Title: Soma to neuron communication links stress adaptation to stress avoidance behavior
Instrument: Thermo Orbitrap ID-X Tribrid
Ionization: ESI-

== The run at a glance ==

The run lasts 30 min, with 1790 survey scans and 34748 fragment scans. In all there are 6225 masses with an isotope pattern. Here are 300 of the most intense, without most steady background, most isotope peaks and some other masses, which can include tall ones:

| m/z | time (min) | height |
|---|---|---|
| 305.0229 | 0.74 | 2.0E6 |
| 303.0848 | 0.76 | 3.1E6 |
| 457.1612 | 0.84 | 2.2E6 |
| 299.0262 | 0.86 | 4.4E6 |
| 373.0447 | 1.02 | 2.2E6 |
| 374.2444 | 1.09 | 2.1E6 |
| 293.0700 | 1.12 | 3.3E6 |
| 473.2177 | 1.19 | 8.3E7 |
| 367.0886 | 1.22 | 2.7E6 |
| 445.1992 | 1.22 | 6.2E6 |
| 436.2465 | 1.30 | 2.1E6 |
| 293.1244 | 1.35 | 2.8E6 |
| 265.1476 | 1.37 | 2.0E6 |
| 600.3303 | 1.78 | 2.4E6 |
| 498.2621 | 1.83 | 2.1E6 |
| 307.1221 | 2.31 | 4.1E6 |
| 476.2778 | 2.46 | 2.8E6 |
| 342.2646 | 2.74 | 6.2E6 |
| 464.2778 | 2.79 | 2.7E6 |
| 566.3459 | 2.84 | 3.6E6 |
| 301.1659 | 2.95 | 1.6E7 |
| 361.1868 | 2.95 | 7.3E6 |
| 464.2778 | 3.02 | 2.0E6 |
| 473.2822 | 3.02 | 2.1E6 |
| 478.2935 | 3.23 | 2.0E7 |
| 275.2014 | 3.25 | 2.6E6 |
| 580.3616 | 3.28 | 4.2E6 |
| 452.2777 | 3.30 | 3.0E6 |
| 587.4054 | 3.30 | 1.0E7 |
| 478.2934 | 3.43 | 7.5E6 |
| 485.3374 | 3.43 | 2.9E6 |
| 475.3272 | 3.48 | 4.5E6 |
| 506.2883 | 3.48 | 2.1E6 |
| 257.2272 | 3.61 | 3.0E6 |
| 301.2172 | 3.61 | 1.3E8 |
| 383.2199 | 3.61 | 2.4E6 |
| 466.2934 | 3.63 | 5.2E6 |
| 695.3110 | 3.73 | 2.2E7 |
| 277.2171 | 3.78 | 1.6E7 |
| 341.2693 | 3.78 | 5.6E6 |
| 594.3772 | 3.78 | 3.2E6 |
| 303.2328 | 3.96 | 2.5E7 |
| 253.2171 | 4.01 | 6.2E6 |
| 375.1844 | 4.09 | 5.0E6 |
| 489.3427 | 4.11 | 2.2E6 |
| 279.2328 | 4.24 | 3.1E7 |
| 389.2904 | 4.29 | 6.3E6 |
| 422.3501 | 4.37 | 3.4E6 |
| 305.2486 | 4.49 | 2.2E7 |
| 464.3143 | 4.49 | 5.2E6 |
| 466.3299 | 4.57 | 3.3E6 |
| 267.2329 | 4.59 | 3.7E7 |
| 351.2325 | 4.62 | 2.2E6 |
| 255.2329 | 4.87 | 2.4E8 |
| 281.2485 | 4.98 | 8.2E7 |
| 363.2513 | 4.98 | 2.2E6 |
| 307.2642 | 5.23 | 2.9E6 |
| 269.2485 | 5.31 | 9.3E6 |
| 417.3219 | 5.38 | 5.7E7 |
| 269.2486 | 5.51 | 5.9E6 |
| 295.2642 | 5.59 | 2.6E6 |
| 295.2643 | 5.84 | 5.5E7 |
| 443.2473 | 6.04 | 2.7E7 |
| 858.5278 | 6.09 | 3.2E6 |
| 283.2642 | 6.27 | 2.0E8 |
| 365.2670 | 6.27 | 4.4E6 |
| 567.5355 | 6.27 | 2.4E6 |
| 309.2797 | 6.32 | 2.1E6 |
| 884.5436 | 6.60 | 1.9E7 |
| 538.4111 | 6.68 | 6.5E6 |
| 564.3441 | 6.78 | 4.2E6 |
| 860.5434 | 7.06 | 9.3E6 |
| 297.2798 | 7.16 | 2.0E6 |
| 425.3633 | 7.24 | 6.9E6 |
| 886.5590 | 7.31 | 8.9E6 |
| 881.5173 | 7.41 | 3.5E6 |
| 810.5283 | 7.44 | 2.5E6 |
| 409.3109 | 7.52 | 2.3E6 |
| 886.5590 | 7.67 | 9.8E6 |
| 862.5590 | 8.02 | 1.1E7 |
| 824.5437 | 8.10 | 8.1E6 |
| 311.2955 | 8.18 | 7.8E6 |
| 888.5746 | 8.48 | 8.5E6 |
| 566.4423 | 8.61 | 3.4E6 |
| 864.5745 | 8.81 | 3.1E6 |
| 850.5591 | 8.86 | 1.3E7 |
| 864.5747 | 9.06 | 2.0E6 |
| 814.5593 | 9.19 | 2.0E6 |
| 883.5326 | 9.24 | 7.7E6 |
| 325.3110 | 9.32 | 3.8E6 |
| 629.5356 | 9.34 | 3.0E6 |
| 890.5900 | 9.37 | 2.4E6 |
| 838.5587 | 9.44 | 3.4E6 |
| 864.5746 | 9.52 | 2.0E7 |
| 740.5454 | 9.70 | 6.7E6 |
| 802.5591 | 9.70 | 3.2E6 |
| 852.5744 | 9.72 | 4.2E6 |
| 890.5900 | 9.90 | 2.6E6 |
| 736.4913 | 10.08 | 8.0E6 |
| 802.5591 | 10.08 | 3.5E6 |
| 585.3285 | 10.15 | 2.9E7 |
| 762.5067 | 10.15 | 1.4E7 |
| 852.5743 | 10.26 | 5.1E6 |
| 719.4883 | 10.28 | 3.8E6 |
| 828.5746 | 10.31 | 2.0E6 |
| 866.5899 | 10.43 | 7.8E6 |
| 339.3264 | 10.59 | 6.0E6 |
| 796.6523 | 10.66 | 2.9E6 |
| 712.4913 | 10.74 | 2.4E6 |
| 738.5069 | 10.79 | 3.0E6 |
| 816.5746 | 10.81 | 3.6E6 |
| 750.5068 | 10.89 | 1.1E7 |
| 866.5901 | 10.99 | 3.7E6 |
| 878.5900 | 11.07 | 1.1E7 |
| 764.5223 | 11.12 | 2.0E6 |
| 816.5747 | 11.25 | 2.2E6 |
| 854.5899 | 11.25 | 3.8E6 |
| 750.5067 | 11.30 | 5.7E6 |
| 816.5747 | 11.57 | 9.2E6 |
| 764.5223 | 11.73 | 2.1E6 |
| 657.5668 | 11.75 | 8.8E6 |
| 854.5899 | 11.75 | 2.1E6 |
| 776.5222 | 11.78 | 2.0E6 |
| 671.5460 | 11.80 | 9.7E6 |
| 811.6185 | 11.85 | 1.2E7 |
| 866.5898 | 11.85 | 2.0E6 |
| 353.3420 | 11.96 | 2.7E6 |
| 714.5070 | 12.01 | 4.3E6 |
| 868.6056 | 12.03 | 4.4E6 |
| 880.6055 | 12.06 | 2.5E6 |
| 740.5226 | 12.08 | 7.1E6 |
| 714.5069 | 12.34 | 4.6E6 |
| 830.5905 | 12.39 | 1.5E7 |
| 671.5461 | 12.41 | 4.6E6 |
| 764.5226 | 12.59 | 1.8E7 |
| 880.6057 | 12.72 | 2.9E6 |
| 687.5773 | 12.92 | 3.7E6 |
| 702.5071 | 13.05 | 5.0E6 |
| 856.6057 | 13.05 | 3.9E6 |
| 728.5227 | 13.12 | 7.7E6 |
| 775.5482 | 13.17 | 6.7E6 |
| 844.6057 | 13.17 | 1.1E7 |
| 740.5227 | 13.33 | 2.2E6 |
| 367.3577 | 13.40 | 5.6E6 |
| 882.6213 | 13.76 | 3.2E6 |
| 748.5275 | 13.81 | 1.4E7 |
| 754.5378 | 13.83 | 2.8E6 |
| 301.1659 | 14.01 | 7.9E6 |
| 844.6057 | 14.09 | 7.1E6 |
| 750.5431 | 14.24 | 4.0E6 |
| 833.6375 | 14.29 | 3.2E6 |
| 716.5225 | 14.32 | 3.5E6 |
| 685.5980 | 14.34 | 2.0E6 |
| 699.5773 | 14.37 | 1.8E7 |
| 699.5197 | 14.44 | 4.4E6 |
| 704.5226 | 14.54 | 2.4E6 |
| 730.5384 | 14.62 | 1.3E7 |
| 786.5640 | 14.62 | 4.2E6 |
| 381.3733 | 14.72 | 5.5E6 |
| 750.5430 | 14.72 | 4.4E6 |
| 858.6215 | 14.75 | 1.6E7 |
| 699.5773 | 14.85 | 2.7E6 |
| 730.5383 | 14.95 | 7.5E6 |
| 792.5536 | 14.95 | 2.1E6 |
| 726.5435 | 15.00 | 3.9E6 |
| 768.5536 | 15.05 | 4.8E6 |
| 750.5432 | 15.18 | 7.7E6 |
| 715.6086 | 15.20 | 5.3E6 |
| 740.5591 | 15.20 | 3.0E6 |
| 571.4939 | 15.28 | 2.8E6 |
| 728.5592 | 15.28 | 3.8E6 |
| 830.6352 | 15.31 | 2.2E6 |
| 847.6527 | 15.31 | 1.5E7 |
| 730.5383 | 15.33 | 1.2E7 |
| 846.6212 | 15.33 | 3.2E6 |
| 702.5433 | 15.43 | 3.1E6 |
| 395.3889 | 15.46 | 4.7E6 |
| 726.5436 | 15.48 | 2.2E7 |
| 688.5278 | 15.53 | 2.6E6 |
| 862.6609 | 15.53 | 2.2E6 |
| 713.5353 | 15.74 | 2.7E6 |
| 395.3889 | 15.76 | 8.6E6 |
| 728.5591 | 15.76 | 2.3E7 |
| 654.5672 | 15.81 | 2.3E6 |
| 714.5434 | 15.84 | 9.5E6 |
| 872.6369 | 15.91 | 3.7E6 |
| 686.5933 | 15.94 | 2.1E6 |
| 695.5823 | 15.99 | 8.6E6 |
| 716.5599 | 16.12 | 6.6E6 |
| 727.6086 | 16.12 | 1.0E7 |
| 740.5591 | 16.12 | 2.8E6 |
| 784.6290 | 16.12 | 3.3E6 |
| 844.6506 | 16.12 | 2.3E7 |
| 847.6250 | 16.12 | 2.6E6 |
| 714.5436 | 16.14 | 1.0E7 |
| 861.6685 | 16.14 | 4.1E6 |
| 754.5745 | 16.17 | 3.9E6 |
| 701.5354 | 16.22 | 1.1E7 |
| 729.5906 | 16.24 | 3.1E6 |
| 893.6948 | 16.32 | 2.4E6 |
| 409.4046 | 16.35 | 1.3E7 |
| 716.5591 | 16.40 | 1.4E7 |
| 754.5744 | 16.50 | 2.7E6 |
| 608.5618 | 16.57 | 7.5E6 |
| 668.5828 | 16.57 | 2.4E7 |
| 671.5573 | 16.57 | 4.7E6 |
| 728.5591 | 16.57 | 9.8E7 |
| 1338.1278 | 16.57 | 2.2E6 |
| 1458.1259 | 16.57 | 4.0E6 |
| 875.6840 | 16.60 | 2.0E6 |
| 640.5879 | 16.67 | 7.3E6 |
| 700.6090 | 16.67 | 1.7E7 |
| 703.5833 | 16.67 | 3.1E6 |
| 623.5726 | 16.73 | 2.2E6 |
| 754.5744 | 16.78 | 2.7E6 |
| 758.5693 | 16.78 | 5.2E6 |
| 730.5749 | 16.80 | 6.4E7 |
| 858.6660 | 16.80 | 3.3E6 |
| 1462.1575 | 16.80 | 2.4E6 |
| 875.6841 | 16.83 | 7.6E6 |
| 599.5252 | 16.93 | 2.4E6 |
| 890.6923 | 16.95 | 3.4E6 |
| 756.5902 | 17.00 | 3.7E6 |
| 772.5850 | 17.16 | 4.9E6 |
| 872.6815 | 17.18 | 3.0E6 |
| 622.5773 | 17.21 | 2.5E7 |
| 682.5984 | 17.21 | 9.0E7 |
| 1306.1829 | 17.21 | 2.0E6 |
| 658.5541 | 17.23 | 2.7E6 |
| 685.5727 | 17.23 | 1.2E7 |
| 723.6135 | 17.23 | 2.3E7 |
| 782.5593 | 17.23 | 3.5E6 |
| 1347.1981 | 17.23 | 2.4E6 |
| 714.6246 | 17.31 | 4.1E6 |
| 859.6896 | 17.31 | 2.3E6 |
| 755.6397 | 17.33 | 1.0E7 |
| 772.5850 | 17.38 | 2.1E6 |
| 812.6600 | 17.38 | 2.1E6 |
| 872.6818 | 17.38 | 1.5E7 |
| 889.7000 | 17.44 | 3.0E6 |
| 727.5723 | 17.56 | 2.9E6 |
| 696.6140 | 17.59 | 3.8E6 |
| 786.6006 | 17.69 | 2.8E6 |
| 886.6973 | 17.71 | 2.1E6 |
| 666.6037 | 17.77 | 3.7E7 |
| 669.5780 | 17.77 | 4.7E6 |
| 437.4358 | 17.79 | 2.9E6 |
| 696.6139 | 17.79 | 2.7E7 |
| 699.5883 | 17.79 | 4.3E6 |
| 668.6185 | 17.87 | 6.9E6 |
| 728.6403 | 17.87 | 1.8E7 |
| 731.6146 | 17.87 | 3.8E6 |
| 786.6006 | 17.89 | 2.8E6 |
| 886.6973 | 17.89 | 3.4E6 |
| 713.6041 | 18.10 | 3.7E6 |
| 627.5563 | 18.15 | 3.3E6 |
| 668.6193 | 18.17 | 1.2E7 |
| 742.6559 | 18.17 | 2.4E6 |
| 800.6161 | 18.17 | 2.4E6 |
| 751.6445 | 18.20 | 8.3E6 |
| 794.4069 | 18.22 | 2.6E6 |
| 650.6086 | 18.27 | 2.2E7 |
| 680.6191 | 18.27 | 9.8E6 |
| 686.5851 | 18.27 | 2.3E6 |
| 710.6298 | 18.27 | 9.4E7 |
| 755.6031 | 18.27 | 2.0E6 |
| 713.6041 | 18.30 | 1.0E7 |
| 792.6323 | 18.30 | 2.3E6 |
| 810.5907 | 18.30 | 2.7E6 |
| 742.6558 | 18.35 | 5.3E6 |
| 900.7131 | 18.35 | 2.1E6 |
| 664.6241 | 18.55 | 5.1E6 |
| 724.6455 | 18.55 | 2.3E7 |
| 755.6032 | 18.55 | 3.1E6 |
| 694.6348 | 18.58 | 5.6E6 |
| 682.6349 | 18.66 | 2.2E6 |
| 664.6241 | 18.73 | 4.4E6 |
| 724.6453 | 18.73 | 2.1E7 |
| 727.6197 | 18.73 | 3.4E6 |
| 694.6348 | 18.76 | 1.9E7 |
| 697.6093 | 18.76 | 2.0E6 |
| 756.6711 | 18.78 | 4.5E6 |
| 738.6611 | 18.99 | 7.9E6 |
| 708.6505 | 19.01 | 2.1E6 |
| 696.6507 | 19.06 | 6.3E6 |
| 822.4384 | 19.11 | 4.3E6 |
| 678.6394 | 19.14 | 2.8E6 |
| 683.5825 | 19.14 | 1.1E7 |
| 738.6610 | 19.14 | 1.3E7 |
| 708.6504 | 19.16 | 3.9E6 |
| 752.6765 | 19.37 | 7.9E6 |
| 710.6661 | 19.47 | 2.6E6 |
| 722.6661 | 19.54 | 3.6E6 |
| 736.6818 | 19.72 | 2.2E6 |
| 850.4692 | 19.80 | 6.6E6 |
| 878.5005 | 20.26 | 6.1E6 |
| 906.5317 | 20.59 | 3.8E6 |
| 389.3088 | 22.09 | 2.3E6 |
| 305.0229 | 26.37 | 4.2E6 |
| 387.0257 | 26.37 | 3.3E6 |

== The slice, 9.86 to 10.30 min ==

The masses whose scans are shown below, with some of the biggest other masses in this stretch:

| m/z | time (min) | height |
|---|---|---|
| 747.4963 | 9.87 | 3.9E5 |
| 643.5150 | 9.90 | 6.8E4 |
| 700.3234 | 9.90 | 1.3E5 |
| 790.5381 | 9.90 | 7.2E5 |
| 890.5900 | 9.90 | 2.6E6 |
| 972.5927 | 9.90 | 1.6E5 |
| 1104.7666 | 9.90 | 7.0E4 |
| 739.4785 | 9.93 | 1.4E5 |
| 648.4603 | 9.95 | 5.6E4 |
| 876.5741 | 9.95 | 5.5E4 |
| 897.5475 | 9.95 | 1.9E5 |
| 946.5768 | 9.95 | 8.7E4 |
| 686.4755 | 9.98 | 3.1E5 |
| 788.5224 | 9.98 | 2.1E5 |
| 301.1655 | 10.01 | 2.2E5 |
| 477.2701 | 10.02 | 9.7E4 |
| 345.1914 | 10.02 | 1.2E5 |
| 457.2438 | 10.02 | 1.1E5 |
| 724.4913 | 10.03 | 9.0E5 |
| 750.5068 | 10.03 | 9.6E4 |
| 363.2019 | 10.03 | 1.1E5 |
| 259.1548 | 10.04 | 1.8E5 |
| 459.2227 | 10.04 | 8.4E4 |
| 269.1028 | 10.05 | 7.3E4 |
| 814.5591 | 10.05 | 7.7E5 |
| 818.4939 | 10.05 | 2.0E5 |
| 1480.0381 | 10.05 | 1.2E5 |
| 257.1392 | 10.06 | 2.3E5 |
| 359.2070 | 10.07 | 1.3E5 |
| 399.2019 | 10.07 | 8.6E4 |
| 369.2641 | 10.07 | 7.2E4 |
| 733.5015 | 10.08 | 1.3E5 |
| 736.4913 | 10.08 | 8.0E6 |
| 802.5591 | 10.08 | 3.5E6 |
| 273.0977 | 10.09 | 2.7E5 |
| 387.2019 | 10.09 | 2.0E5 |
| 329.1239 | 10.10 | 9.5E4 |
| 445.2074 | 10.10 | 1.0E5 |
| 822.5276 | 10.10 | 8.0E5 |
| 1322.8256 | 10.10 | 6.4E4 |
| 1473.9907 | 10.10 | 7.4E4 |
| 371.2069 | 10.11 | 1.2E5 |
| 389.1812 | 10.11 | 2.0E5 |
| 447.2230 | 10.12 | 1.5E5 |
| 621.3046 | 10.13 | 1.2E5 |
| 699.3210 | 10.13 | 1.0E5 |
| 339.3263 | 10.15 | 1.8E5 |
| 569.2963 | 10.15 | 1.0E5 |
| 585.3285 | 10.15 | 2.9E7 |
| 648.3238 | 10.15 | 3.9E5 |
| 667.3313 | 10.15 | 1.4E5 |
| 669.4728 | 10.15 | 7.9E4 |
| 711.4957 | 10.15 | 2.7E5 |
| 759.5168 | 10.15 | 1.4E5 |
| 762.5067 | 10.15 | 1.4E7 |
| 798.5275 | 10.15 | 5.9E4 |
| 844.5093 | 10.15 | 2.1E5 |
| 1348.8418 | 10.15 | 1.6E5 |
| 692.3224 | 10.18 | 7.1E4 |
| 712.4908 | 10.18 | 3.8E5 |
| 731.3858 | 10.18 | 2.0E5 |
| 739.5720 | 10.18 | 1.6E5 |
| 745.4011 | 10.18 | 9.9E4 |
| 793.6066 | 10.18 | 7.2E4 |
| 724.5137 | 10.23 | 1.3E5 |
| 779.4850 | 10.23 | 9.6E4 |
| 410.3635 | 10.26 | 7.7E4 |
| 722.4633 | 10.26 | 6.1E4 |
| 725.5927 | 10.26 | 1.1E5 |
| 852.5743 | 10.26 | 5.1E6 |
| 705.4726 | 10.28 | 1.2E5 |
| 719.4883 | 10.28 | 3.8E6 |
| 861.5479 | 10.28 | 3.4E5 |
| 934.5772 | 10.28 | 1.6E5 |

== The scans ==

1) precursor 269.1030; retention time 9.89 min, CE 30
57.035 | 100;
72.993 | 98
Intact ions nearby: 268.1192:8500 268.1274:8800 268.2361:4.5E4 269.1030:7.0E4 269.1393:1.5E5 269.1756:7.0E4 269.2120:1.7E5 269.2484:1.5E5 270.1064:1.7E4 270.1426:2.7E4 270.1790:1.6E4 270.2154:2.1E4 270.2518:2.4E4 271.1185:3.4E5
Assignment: Best ion formula, uncertain: C13H17O6-. A better scan would help confirm this. The spectrum may be mixed.

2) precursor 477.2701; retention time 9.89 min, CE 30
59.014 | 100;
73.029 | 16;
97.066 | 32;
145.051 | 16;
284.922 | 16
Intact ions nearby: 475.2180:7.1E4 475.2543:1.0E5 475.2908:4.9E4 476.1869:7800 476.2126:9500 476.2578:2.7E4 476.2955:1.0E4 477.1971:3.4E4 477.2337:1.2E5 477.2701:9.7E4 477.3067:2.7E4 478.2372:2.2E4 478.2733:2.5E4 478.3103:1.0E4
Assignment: Best ion formula, uncertain: C23H41O10-. Another ion of the same compound would help confirm this. The spectrum may be mixed.

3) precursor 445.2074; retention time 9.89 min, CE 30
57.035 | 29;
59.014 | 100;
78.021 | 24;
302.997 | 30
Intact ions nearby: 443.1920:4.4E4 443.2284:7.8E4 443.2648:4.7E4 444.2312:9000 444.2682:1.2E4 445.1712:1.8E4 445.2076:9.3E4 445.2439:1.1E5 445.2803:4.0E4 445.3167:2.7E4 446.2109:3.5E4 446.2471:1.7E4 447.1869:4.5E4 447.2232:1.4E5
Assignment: Composition C21H33O10-; not identified further. Class: Fatty Acyls. A better scan would help confirm this. The spectrum may be mixed.

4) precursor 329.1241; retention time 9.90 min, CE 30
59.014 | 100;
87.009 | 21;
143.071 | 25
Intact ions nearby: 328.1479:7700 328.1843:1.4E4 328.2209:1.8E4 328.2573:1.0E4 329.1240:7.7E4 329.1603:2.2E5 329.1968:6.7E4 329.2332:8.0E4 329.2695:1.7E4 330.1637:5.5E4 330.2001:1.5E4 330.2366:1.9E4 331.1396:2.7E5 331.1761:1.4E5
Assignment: Best ion formula, uncertain: C15H21O8-. A better scan would help confirm this. The spectrum may be mixed.

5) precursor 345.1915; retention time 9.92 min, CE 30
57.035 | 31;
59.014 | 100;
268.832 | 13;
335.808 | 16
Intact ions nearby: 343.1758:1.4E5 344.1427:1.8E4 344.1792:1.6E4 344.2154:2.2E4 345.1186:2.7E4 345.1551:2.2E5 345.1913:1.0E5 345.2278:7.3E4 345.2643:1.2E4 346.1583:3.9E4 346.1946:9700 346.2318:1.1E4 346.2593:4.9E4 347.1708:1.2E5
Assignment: Best ion formula, uncertain: C17H29O7-. The spectrum may be mixed.

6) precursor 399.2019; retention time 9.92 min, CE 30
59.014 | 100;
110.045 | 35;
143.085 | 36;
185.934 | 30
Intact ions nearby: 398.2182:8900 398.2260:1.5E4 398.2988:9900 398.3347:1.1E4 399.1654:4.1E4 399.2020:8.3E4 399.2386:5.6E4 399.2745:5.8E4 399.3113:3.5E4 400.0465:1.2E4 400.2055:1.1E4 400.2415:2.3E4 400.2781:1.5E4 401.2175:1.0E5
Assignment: Best ion formula, uncertain: C20H31O8-. A better scan would help confirm this. The spectrum may be mixed.

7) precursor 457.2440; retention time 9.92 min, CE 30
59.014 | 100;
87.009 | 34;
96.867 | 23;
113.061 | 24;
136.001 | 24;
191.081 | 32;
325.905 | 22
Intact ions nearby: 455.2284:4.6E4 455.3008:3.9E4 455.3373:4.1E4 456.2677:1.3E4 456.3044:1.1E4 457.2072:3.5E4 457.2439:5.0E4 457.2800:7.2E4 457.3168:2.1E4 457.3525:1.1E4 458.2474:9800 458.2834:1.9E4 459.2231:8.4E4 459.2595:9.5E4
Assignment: Best ion formula, uncertain: C23H37O9-. The spectrum may be mixed.

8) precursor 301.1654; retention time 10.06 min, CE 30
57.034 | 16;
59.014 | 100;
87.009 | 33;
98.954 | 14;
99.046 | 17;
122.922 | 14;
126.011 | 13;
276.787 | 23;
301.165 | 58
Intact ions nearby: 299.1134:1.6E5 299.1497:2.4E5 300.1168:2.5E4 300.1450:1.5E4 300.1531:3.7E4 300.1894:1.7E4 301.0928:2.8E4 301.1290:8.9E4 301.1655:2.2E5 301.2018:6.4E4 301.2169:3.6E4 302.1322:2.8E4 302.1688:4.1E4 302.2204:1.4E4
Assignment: Composition C15H25O6-; not identified further.

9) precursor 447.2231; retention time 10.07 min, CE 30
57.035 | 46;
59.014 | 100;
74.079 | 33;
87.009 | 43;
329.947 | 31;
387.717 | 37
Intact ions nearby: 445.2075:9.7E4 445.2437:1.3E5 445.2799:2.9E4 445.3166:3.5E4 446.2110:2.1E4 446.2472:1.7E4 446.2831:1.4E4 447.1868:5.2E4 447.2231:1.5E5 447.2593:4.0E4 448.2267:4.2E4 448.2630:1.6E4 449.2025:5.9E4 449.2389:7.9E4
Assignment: Composition C21H35O10-; not identified further.

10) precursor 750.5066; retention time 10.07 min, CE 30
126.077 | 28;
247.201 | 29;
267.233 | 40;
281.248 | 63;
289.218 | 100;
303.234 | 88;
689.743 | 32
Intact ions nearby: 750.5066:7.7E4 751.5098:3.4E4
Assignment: Ion C42H73NO8P-, likely [M-H]- of C42H74NO8P; structure open. Class: Glycerophospholipids.

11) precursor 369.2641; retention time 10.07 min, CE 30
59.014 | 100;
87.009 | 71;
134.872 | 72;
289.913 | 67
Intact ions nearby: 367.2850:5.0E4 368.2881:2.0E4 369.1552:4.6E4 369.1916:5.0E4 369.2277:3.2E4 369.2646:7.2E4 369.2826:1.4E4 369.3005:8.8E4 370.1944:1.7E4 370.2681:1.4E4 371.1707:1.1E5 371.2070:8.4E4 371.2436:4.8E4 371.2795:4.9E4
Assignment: Composition C21H37O5-; not identified further.

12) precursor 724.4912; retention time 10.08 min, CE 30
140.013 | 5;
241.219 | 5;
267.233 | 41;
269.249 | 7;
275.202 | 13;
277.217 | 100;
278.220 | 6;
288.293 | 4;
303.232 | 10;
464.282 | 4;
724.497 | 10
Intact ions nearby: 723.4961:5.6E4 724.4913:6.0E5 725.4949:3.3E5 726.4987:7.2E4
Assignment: Lipid: PE 17:1_18:3 (C40H72NO8P, [M-H]-).

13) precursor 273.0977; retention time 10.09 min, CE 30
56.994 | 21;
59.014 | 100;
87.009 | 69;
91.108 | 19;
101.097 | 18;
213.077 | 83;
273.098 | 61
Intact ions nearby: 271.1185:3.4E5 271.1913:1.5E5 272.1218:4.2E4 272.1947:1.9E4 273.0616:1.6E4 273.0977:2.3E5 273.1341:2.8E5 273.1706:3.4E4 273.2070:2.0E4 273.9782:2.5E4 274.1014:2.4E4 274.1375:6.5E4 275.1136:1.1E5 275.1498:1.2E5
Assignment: Composition C12H17O7-; not identified further.

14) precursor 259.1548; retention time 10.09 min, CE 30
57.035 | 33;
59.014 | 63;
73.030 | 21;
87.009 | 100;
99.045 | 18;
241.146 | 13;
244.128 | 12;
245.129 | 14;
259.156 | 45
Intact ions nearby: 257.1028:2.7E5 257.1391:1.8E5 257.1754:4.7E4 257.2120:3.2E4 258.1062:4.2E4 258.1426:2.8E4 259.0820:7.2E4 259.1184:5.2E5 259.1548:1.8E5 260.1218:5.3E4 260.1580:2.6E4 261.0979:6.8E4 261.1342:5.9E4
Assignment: Composition C13H23O5-; not identified further.

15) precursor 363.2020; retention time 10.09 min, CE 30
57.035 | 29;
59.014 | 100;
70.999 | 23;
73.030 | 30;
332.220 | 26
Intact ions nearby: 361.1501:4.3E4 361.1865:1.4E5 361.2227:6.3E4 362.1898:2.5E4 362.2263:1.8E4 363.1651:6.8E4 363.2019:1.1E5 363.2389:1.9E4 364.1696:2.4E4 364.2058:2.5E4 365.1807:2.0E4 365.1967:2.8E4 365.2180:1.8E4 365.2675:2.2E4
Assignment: Composition C17H31O8-; not identified further.

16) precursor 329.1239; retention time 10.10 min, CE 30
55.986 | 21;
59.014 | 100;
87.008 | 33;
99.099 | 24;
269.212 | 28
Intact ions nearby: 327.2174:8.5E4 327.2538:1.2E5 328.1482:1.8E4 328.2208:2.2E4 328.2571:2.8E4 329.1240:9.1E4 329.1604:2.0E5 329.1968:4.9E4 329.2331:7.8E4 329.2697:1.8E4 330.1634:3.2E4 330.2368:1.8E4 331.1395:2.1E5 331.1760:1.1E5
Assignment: Composition C15H21O8-; not identified further.

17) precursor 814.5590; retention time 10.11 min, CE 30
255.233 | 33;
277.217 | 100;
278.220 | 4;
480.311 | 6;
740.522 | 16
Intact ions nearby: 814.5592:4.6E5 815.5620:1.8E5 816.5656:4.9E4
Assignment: [M+CH3COO]- of PC 16:0_18:3, C42H78NO8P (rule-based lipid annotation). Chain lengths come from the fragments; sn-positions and double-bond positions are open.

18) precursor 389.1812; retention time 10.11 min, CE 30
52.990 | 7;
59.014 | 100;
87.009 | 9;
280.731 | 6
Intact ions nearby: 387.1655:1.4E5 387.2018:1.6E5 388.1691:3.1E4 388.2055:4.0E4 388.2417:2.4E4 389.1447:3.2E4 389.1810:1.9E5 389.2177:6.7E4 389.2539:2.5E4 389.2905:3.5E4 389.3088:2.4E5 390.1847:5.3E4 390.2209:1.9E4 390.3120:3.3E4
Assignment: Composition C18H29O9-; not identified further.

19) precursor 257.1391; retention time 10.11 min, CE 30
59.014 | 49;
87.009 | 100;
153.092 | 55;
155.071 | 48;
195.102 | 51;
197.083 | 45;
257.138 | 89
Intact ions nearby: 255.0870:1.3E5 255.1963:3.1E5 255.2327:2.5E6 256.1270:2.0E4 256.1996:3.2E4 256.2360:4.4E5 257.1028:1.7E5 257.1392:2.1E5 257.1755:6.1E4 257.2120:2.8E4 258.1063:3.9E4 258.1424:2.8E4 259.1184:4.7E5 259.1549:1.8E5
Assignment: Composition C13H21O5-; not identified further.

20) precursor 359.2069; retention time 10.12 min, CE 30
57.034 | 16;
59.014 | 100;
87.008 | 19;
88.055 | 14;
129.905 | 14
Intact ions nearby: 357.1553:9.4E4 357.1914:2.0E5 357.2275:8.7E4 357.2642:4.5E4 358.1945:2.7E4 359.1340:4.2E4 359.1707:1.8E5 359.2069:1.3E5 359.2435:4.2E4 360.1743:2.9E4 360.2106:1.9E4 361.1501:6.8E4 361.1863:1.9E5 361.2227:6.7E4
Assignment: Composition C18H31O7-; not identified further.

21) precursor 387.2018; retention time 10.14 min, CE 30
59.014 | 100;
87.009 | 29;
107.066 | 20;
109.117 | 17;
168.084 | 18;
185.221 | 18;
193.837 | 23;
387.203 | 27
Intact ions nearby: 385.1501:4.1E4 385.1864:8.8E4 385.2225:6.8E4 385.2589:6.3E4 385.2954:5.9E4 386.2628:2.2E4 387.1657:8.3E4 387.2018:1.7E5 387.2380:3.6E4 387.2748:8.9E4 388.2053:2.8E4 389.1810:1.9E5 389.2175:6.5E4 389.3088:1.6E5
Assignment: Best ion formula, uncertain: C19H31O8-. The spectrum may be mixed.

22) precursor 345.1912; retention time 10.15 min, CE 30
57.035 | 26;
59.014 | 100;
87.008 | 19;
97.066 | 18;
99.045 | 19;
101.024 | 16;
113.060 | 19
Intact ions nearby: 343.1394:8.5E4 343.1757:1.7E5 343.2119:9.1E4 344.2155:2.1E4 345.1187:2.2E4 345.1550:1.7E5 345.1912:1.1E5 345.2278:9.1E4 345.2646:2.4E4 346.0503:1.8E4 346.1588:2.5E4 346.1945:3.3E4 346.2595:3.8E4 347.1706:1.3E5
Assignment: Composition C17H29O7-; not identified further.

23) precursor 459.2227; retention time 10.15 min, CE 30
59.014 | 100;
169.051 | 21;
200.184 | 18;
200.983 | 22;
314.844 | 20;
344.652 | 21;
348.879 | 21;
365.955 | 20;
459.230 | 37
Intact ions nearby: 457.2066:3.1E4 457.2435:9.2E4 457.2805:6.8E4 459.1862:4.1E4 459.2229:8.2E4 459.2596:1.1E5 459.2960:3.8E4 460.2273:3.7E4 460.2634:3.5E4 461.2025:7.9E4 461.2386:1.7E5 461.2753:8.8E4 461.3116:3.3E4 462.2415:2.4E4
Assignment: Composition C22H35O10-; not identified further. A better scan would help confirm this. The spectrum may be mixed.

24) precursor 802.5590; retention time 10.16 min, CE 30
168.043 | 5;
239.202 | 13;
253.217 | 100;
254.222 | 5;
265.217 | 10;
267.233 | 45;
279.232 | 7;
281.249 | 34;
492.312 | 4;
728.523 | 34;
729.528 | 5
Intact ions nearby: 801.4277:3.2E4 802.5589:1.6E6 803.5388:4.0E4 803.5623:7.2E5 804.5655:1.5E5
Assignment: [M+CH3COO]- of PC 16:1_17:1, C41H78NO8P (rule-based lipid annotation).

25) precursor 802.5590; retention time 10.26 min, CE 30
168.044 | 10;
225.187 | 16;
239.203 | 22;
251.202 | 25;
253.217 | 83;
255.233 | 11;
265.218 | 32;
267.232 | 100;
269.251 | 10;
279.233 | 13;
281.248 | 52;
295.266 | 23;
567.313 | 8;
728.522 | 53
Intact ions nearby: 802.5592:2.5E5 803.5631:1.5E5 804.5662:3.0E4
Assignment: PC 16:1_17:1, C41H78NO8P, [M+CH3COO]-; phosphatidylcholine by its class-specific fragments. Chain lengths come from the fragments; sn-positions and double-bond positions are open.

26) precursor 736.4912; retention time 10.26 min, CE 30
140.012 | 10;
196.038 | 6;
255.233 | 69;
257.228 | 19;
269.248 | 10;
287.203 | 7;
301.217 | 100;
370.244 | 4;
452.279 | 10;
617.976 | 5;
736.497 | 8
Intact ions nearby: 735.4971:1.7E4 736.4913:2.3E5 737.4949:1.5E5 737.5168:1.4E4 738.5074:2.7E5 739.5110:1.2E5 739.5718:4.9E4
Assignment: [M-H]- of PE 16:0_20:5, C41H72NO8P (rule-based lipid annotation). Chain lengths come from the fragments; sn-positions and double-bond positions are open.

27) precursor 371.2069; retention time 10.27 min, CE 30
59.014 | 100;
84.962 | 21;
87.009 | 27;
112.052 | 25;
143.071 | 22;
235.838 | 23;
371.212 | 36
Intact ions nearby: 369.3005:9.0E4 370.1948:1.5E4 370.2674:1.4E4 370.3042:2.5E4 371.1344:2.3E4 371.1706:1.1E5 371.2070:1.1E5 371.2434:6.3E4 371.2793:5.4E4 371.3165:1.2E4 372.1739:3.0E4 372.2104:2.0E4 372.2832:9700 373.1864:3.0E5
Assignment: Composition C19H31O7-; not identified further.

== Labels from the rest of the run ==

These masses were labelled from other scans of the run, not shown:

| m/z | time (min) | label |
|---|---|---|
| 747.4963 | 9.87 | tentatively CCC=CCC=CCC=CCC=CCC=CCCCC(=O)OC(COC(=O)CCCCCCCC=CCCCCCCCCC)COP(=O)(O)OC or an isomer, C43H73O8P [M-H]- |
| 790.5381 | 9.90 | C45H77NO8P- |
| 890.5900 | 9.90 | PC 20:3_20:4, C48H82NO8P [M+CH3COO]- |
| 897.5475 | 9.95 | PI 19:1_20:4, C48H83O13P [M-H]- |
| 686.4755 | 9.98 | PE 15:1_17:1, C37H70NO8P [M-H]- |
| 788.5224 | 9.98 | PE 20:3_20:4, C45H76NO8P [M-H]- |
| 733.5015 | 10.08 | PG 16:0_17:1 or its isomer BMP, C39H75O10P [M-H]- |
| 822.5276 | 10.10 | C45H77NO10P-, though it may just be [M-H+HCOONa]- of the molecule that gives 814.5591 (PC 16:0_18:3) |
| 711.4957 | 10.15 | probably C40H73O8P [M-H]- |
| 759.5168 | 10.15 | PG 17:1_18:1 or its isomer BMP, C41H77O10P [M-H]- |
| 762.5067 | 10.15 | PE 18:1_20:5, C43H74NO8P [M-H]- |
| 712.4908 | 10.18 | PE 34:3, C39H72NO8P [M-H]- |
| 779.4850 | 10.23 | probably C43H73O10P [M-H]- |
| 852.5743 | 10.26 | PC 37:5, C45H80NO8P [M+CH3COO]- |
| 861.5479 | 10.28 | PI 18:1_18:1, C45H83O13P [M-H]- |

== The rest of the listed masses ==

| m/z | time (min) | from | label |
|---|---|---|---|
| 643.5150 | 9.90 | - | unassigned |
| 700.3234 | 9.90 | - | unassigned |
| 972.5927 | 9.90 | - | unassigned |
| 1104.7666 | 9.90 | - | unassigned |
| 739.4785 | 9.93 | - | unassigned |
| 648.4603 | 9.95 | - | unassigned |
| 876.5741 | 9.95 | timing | probably [M+HCOO]- of the molecule that gives 890.5900 (PC 20:3_20:4) |
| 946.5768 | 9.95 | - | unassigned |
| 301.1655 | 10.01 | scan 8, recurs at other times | C15H25O6- (perhaps background, or a peak's tail) |
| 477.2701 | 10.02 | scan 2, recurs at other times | tentatively C23H41O10- (the spectrum may be mixed) (perhaps background, or a peak's tail) |
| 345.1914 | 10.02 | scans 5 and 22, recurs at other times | tentatively C17H29O7- (the spectrum may be mixed) (perhaps background, or a peak's tail) |
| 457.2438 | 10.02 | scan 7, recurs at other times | tentatively C23H37O9- (the spectrum may be mixed) (perhaps background, or a peak's tail) |
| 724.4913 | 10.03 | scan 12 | PE 17:1_18:3, C40H72NO8P [M-H]- |
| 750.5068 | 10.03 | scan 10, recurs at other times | probably C42H74NO8P [M-H]- (perhaps background, or a peak's tail) |
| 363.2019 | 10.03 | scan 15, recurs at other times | C17H31O8- (perhaps background, or a peak's tail) |
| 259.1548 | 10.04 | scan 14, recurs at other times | C13H23O5- (perhaps background, or a peak's tail) |
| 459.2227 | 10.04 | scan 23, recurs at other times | probably C22H35O10- (the spectrum may be mixed) (perhaps background, or a peak's tail) |
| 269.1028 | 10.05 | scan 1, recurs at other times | tentatively C13H17O6- (the spectrum may be mixed) (perhaps background, or a peak's tail) |
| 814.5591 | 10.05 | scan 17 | PC 16:0_18:3, C42H78NO8P [M+CH3COO]- |
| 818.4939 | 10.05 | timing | probably [M-H+CH3COONa]- of the molecule that gives 736.4913 (PE 16:0_20:5) |
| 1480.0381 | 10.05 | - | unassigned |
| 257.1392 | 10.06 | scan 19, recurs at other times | C13H21O5- (perhaps background, or a peak's tail) |
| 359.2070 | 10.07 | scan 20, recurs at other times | C18H31O7- (perhaps background, or a peak's tail) |
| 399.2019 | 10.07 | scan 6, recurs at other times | tentatively C20H31O8- (the spectrum may be mixed) (perhaps background, or a peak's tail) |
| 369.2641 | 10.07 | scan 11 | C21H37O5- |
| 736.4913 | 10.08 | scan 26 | PE 16:0_20:5, C41H72NO8P [M-H]- |
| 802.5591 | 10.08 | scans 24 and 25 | PC 16:1_17:1, C41H78NO8P [M+CH3COO]- |
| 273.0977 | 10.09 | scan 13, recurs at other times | C12H17O7- (perhaps background, or a peak's tail) |
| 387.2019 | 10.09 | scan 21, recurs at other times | tentatively C19H31O8- (the spectrum may be mixed) (perhaps background, or a peak's tail) |
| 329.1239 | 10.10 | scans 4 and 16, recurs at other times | tentatively C15H21O8- (the spectrum may be mixed) (perhaps background, or a peak's tail) |
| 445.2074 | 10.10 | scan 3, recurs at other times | probably C21H33O10- (the spectrum may be mixed) (perhaps background, or a peak's tail) |
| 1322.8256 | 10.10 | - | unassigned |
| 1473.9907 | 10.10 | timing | probably [2M-H]- of the molecule that gives 736.4913 (PE 16:0_20:5) |
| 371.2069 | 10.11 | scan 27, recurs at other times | C19H31O7- (perhaps background, or a peak's tail) |
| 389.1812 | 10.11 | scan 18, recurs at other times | C18H29O9- (perhaps background, or a peak's tail) |
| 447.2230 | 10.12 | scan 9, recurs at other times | C21H35O10- (perhaps background, or a peak's tail) |
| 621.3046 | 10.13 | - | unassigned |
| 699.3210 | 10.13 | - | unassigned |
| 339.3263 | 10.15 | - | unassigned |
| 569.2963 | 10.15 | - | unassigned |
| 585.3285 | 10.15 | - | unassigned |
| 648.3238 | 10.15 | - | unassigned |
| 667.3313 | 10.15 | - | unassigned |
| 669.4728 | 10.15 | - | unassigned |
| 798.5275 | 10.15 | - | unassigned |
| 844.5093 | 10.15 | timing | probably [M-H+CH3COONa]- of the molecule that gives 762.5067 (PE 18:1_20:5) |
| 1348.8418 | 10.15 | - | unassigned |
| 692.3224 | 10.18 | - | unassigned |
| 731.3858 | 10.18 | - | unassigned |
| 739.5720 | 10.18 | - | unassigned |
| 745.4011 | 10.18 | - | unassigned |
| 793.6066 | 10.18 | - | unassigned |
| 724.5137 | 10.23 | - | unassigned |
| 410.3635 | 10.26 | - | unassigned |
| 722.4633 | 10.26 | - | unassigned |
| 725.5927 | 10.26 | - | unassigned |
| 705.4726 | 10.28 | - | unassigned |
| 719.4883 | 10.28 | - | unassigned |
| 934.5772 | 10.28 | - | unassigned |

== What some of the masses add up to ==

- At 9.90 min, 2 masses probably come from one molecule, PC 20:3_20:4 (C48H82NO8P): 890.5900 [M+CH3COO]- and 876.5741 [M+HCOO]-.
- At 10.08 min, 3 masses probably come from one molecule, PE 16:0_20:5 (C41H72NO8P): 736.4913 [M-H]-, 818.4939 [M-H+CH3COONa]- and 1473.9907 [2M-H]-.
- At 10.15 min, 2 masses probably come from one molecule, PE 18:1_20:5 (C43H74NO8P): 762.5067 [M-H]- and 844.5093 [M-H+CH3COONa]-.